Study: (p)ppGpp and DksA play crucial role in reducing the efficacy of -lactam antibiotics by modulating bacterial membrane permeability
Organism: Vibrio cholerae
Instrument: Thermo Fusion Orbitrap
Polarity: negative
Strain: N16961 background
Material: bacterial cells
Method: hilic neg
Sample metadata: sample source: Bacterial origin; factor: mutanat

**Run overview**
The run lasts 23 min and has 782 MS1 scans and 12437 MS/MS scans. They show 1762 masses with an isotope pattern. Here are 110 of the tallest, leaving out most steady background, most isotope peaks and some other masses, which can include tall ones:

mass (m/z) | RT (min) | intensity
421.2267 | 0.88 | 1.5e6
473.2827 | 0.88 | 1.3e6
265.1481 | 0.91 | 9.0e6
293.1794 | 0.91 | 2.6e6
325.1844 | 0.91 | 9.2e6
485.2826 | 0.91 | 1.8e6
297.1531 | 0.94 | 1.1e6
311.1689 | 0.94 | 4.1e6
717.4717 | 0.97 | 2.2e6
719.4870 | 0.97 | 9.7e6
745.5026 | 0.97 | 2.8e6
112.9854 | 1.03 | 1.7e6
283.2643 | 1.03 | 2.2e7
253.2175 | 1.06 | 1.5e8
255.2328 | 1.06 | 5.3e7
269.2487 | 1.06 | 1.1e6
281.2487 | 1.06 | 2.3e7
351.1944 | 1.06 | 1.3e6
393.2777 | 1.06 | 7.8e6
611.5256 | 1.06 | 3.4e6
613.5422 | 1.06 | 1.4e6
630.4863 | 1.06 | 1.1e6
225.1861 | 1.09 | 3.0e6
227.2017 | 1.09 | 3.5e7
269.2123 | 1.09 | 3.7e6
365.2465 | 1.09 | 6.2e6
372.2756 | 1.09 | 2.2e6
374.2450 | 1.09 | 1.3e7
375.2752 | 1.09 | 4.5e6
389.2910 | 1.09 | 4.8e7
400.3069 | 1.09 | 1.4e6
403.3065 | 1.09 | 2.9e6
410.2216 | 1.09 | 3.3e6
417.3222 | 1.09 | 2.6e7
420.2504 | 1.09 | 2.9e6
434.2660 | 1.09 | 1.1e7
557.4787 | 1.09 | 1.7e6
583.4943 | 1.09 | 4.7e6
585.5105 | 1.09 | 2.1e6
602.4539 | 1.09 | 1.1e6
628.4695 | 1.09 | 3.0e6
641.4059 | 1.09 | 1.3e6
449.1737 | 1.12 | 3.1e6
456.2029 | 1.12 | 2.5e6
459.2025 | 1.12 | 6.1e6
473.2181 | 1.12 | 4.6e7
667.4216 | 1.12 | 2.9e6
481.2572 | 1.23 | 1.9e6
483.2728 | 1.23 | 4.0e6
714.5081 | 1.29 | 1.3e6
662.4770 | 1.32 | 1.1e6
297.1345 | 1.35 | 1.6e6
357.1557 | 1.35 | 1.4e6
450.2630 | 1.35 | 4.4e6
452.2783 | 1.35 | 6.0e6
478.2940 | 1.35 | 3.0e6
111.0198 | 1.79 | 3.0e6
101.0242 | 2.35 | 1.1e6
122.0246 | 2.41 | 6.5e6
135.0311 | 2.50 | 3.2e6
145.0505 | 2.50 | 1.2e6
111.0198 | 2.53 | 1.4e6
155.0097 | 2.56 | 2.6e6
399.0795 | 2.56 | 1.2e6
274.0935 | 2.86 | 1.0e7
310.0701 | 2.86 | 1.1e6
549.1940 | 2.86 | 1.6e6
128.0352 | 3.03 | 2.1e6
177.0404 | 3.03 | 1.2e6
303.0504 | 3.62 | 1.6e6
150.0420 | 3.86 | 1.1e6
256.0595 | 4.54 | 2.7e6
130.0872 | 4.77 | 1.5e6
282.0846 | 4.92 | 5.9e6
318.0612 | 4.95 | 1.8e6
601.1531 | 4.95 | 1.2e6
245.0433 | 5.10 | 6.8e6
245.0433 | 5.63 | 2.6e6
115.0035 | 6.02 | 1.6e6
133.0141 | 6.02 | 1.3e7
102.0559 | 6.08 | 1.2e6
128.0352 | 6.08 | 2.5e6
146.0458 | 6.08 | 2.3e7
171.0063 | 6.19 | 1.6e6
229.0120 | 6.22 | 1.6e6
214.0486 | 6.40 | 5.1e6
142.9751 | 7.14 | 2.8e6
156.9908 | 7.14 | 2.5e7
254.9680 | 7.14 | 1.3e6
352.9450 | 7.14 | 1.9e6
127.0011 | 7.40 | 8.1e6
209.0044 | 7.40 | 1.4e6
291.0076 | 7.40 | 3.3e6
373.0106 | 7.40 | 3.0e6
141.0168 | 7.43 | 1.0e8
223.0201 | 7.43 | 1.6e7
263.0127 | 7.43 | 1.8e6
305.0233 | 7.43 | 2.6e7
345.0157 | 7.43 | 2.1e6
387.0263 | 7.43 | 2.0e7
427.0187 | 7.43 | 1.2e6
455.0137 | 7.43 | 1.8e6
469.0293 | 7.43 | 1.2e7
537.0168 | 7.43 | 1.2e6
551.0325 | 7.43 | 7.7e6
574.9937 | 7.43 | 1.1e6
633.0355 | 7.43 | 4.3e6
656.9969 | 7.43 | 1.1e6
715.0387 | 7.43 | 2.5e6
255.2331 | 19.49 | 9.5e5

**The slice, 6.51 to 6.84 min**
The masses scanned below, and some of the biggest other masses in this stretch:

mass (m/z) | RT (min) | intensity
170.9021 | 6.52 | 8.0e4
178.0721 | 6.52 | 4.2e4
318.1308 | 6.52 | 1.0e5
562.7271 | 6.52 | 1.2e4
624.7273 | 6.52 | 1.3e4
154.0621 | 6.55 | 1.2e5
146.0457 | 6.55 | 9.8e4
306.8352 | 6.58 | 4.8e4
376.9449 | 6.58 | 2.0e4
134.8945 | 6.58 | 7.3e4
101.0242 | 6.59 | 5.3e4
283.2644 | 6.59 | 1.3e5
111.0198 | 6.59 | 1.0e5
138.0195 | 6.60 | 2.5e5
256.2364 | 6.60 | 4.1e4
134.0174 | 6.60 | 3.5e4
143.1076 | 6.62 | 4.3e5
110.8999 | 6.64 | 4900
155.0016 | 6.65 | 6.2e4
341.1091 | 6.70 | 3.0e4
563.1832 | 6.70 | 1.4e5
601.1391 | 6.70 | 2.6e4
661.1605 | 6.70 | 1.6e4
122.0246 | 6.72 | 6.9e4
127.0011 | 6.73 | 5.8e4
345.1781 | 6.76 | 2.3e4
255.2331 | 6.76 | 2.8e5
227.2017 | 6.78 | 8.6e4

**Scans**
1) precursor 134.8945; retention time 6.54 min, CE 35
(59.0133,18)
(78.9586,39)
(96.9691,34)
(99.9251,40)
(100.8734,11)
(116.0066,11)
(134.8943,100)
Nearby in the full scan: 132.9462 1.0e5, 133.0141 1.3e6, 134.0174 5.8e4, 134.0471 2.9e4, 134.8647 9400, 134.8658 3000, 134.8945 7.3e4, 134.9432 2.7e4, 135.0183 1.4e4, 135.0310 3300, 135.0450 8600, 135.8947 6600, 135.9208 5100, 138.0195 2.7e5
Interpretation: Likely inorganic or metal-containing ion. This scan alone may not settle the call. Estimated probability 0.78.

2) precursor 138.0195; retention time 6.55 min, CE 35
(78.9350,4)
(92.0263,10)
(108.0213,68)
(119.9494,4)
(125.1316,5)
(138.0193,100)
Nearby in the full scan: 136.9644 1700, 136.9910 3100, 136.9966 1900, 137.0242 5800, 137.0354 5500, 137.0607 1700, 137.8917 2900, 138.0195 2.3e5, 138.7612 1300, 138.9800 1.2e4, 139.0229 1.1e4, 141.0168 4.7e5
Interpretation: C6H4NO3-; most likely C6H5NO3 as [M-H]-. No structure assigned.

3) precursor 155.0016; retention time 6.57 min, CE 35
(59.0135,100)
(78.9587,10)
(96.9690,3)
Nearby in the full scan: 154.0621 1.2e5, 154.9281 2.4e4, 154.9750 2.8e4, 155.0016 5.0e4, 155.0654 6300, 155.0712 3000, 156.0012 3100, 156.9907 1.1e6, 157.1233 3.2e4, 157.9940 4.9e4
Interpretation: Candidate ion formulas, none certain: C3H7O5S- 0.16; C5H4N2O2P- 0.08. The spectrum may be mixed.

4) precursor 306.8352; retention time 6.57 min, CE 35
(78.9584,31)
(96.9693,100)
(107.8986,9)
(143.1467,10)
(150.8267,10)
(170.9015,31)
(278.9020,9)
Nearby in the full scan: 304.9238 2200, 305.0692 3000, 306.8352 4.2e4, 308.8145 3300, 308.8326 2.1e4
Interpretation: Likely salt cluster ion: H4O8ClP2K2-. Estimated probability 0.92.

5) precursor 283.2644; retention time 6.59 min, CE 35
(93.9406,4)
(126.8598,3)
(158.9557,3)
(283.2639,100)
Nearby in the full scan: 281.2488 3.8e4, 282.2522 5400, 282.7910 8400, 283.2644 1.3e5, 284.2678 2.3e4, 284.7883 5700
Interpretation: Best ion formula, uncertain: C18H35O2-.

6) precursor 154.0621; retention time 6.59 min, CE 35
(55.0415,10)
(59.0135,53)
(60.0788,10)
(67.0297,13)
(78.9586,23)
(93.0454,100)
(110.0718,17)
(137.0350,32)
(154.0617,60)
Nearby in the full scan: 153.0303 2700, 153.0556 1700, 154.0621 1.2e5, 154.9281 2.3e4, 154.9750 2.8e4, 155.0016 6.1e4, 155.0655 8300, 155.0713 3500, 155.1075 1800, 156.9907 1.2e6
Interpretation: Likely histidine, NC(Cc1c[nH]cn1)C(=O)O (C6H9N3O2, [M-H]-). Estimated probability 0.88. Likely class: Carboxylic acids and derivatives.
Chance of each structure for C6H9N3O2 [M-H]-:
  histidine, NC(Cc1c[nH]cn1)C(=O)O: 88%
  other: 12%
Annotated peaks:
  59.0135: C2H3O2- acetate or sugar cross-ring ion
  67.0297: C3H3N2- (loss of C3H5NO2)
  93.0454: C5H5N2- (loss of CH3NO2)
  110.0718: C5H8N3- (loss of CO2)
  137.0350: C6H5N2O2- (loss of NH3)
  154.0617: C6H8N3O2- precursor

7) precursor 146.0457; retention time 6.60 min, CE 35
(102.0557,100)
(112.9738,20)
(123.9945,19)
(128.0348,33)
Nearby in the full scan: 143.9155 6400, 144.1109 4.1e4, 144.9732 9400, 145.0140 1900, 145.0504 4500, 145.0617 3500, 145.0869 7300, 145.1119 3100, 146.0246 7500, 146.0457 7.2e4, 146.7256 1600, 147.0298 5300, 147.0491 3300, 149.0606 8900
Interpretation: [M-H]- of C5H9NO4; a weak lead is glutamic acid, NC(CCC(=O)O)C(=O)O or something close to it. Estimated probability 0.63. Likely class: Carboxylic acids and derivatives.
Chance of each structure for C5H9NO4 [M-H]-:
  glutamic acid, NC(CCC(=O)O)C(=O)O: 32%
  3-Aminopentanedioic acid, NC(CC(=O)O)CC(=O)O: 3%
  other: 65%
Annotated peaks:
  102.0557: C4H8NO2- (loss of CO2)
  128.0348: C5H6NO3- (loss of H2O)

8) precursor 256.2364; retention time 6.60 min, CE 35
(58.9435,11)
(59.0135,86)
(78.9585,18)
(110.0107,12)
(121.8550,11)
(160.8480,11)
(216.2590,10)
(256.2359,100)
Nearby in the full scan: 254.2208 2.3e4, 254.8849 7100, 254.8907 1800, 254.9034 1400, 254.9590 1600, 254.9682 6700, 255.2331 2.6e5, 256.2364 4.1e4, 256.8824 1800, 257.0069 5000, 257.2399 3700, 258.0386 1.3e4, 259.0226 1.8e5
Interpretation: C16H31O2-; most likely C16H32O2 as [M-H]-. No structure assigned. The selected precursor is its M+1 isotope peak. Estimated probability 0.89.

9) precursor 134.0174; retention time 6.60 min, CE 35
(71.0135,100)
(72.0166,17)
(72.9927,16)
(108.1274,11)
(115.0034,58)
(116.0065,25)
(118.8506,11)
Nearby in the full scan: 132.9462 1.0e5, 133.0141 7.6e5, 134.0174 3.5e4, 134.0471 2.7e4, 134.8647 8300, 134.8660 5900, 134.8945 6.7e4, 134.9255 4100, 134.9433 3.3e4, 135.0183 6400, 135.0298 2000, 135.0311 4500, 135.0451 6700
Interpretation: C4H5O5-; most likely C4H6O5 as [M-H]-. No structure assigned. The selected precursor is its M+1 isotope peak. Estimated probability 0.82.

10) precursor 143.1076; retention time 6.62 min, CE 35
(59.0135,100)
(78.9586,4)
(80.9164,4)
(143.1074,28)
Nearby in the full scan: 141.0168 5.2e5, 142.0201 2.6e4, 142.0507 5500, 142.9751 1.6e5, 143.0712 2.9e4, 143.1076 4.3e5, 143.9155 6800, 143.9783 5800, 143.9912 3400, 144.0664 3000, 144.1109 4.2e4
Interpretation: C8H15O2-; most likely C8H16O2 as [M-H]-. No structure assigned. Estimated probability 0.84.
Chance of each structure for C8H16O2 [M-H]-:
  octanoate, CCCCCCCC(=O)O: 9%
  Hexyl acetate, CCCCCCOC(C)=O: 6%
  3,3-dimethylhexanoic acid, CCCC(C)(C)CC(=O)O: 3%
  oct-4-ene-1,2-diol, CCCC=CCC(O)CO: 3%
  3,5-dimethylhexanoic acid, CC(C)CC(C)CC(=O)O: 3%
  other: 76%
Annotated peaks:
  59.0135: C2H3O2- (loss of C6H12)
  143.1074: C8H15O2- precursor

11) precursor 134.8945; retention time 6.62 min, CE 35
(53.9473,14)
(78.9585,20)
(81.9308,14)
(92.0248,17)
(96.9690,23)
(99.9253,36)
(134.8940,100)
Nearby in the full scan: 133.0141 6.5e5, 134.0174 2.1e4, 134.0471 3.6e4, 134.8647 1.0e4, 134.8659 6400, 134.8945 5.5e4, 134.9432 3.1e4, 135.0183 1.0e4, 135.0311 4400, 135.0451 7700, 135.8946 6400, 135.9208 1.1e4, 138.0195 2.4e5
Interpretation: Likely inorganic or metal-containing ion. Estimated probability 0.80. The spectrum may be mixed.

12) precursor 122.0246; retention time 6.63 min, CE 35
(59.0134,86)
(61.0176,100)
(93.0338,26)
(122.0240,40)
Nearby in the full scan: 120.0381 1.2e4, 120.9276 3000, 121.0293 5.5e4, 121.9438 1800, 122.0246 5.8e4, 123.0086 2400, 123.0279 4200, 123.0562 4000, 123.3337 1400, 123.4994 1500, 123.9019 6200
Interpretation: The ion is C6H4NO2-. This scan alone may not settle the call.

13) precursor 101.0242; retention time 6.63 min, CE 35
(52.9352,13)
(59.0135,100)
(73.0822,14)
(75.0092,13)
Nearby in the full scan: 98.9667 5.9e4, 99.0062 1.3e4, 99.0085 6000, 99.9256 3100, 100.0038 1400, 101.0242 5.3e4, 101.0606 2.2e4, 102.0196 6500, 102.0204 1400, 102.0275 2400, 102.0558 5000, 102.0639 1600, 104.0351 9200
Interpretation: Best ion formula, uncertain: C4H5O3-. Estimated probability 0.89.
Annotated peaks:
  59.0135: C2H3O2- (loss of C2H2O)
  75.0092: C2H3O3- (loss of C2H2)

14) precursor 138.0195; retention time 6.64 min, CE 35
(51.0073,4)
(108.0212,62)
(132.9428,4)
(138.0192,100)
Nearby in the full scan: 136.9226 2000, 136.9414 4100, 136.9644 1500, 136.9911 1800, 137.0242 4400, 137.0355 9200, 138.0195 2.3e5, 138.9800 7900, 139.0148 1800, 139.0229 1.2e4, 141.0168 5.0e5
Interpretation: C6H4NO3-; most likely C6H5NO3 as [M-H]-. No structure assigned.

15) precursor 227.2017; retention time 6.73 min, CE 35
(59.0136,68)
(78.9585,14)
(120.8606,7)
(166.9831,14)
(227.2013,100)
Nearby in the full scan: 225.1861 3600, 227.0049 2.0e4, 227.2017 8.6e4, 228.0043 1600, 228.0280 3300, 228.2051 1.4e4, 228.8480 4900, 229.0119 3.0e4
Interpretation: C14H27O2-; most likely C14H28O2 as [M-H]-. No structure assigned. Estimated probability 0.82.
Chance of each structure for C14H28O2 [M-H]-:
  Dodecyl acetate, CCCCCCCCCCCCOC(C)=O: 25%
  dodecan-6-yl acetate, CCCCCCC(CCCCC)OC(C)=O: 3%
  other: 72%
Annotated peaks:
  59.0136: C2H3O2- (loss of C12H24)
  227.2013: C14H27O2- precursor

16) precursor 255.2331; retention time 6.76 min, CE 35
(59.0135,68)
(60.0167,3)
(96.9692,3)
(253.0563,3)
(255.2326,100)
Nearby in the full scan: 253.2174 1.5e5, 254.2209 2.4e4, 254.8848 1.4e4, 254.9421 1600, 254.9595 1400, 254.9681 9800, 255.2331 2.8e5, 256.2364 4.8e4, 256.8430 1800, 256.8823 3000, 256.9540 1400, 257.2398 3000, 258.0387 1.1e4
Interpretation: C16H31O2-; most likely C16H32O2 as [M-H]-. No structure assigned. Estimated probability 0.75.
Chance of each structure for C16H32O2 [M-H]-:
  tetradecan-2-yl acetate, CCCCCCCCCCCCC(C)OC(C)=O: 6%
  Tetradecyl acetate, CCCCCCCCCCCCCCOC(C)=O: 5%
  tetradecan-6-yl acetate, CCCCCCCCC(CCCCC)OC(C)=O: 4%
  tetradecan-7-yl acetate, CCCCCCCC(CCCCCC)OC(C)=O: 4%
  other: 81%
Annotated peaks:
  59.0135: C2H3O2- (loss of C14H28)
  255.2326: C16H31O2- precursor

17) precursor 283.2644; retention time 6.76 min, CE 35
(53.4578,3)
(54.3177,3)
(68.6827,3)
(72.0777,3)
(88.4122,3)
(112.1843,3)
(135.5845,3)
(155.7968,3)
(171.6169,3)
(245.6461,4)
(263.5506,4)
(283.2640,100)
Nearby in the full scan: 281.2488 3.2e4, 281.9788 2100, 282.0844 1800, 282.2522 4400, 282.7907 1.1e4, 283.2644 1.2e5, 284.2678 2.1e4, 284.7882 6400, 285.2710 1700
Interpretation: Best ion formula, uncertain: C18H35O2-. This scan alone may not settle the call.

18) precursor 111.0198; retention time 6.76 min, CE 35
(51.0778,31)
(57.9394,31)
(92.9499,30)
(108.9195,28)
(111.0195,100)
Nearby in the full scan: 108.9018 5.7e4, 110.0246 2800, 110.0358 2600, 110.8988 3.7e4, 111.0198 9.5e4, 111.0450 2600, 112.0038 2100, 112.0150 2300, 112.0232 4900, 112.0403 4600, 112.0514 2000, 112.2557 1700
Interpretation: Likely inorganic or metal-containing ion. Estimated probability 0.65.

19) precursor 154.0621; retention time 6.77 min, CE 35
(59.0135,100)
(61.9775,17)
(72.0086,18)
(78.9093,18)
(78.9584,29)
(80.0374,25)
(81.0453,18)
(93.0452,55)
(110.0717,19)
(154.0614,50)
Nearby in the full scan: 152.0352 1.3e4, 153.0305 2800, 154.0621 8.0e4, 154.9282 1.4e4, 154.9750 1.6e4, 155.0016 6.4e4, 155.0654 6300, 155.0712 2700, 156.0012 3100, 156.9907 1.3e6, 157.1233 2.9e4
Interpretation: Likely histidine, NC(Cc1c[nH]cn1)C(=O)O (C6H9N3O2, [M-H]-). Estimated probability 0.86. Likely class: Carboxylic acids and derivatives.
Chance of each structure for C6H9N3O2 [M-H]-:
  histidine, NC(Cc1c[nH]cn1)C(=O)O: 86%
  other: 14%
Annotated peaks:
  59.0135: C2H3O2- acetate or sugar cross-ring ion
  72.0086: C2H2NO2- (loss of C4H6N2)
  80.0374: C4H4N2-•
  81.0453: C4H5N2- from *Cc1c[nH]cn1
  93.0452: C5H5N2- (loss of CH3NO2)
  110.0717: C5H8N3- (loss of CO2)
  154.0614: C6H8N3O2- precursor

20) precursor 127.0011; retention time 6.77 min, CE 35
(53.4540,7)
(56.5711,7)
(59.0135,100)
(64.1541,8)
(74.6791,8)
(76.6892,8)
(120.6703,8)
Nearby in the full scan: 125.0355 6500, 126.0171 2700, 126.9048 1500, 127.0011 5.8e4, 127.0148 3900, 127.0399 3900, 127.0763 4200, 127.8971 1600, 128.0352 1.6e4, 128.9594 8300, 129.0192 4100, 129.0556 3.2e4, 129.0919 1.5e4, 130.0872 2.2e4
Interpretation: Best ion formula, uncertain: C3H4NaO4-. Another ion of the same compound would help confirm this. Estimated probability 0.75.
Annotated peaks:
  59.0135: C2H3O2- (loss of CHNaO2)

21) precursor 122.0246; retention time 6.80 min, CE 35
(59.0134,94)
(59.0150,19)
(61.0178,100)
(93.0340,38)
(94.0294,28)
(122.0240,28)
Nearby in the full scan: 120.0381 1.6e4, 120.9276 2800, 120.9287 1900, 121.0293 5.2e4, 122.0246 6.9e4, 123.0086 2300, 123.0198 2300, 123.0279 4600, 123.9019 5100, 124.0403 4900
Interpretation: Best ion formula, uncertain: C6H4NO2-.

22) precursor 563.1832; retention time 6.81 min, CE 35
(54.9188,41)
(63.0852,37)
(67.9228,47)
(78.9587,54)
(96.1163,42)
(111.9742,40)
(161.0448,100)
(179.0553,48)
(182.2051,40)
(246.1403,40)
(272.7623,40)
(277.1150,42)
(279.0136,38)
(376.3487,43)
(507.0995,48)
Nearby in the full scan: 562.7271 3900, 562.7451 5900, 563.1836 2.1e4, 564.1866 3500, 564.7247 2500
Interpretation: Best ion formula, uncertain: C20H35O18-. Some main peaks are unassigned, so the spectrum may be mixed.

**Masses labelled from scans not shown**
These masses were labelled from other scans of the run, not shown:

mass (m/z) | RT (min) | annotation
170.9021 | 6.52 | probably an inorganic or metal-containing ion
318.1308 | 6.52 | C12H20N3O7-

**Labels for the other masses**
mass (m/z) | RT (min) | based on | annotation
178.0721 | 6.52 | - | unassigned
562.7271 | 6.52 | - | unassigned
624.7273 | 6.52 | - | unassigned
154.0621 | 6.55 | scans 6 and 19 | likely histidine, C6H9N3O2 [M-H]-
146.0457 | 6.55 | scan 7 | tentatively glutamic acid or an isomer, C5H9NO4 [M-H]-
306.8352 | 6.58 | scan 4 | probably a salt cluster ion
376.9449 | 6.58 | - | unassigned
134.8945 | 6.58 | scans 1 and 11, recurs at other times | probably an inorganic or metal-containing ion (perhaps background, or a peak's tail)
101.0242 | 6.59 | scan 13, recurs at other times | tentatively C4H5O3- (perhaps background, or a peak's tail)
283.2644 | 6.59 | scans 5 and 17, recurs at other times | tentatively C18H35O2- (perhaps background, or a peak's tail)
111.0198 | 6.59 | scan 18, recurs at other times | probably an inorganic or metal-containing ion (perhaps background, or a peak's tail)
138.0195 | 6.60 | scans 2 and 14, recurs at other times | probably C6H5NO3 [M-H]- (perhaps background, or a peak's tail)
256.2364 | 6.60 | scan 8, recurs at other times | perhaps an isotope peak of C16H31O2- (perhaps background, or a peak's tail)
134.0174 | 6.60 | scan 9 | perhaps an isotope peak of C4H5O5-
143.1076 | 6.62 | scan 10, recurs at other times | probably C8H16O2 [M-H]- (perhaps background, or a peak's tail)
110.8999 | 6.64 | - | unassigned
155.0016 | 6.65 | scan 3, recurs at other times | unassigned (perhaps background, or a peak's tail)
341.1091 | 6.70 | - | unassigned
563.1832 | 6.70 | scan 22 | tentatively C20H35O18- (the spectrum may be mixed)
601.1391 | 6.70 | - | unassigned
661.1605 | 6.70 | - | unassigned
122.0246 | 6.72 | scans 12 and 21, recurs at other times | probably C6H4NO2- (perhaps background, or a peak's tail)
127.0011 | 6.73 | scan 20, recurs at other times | tentatively C3H4NaO4- (perhaps background, or a peak's tail)
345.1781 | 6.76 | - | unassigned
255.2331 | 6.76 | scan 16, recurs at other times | probably C16H32O2 [M-H]- (perhaps background, or a peak's tail)
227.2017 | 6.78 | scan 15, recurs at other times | probably C14H28O2 [M-H]- (perhaps background, or a peak's tail)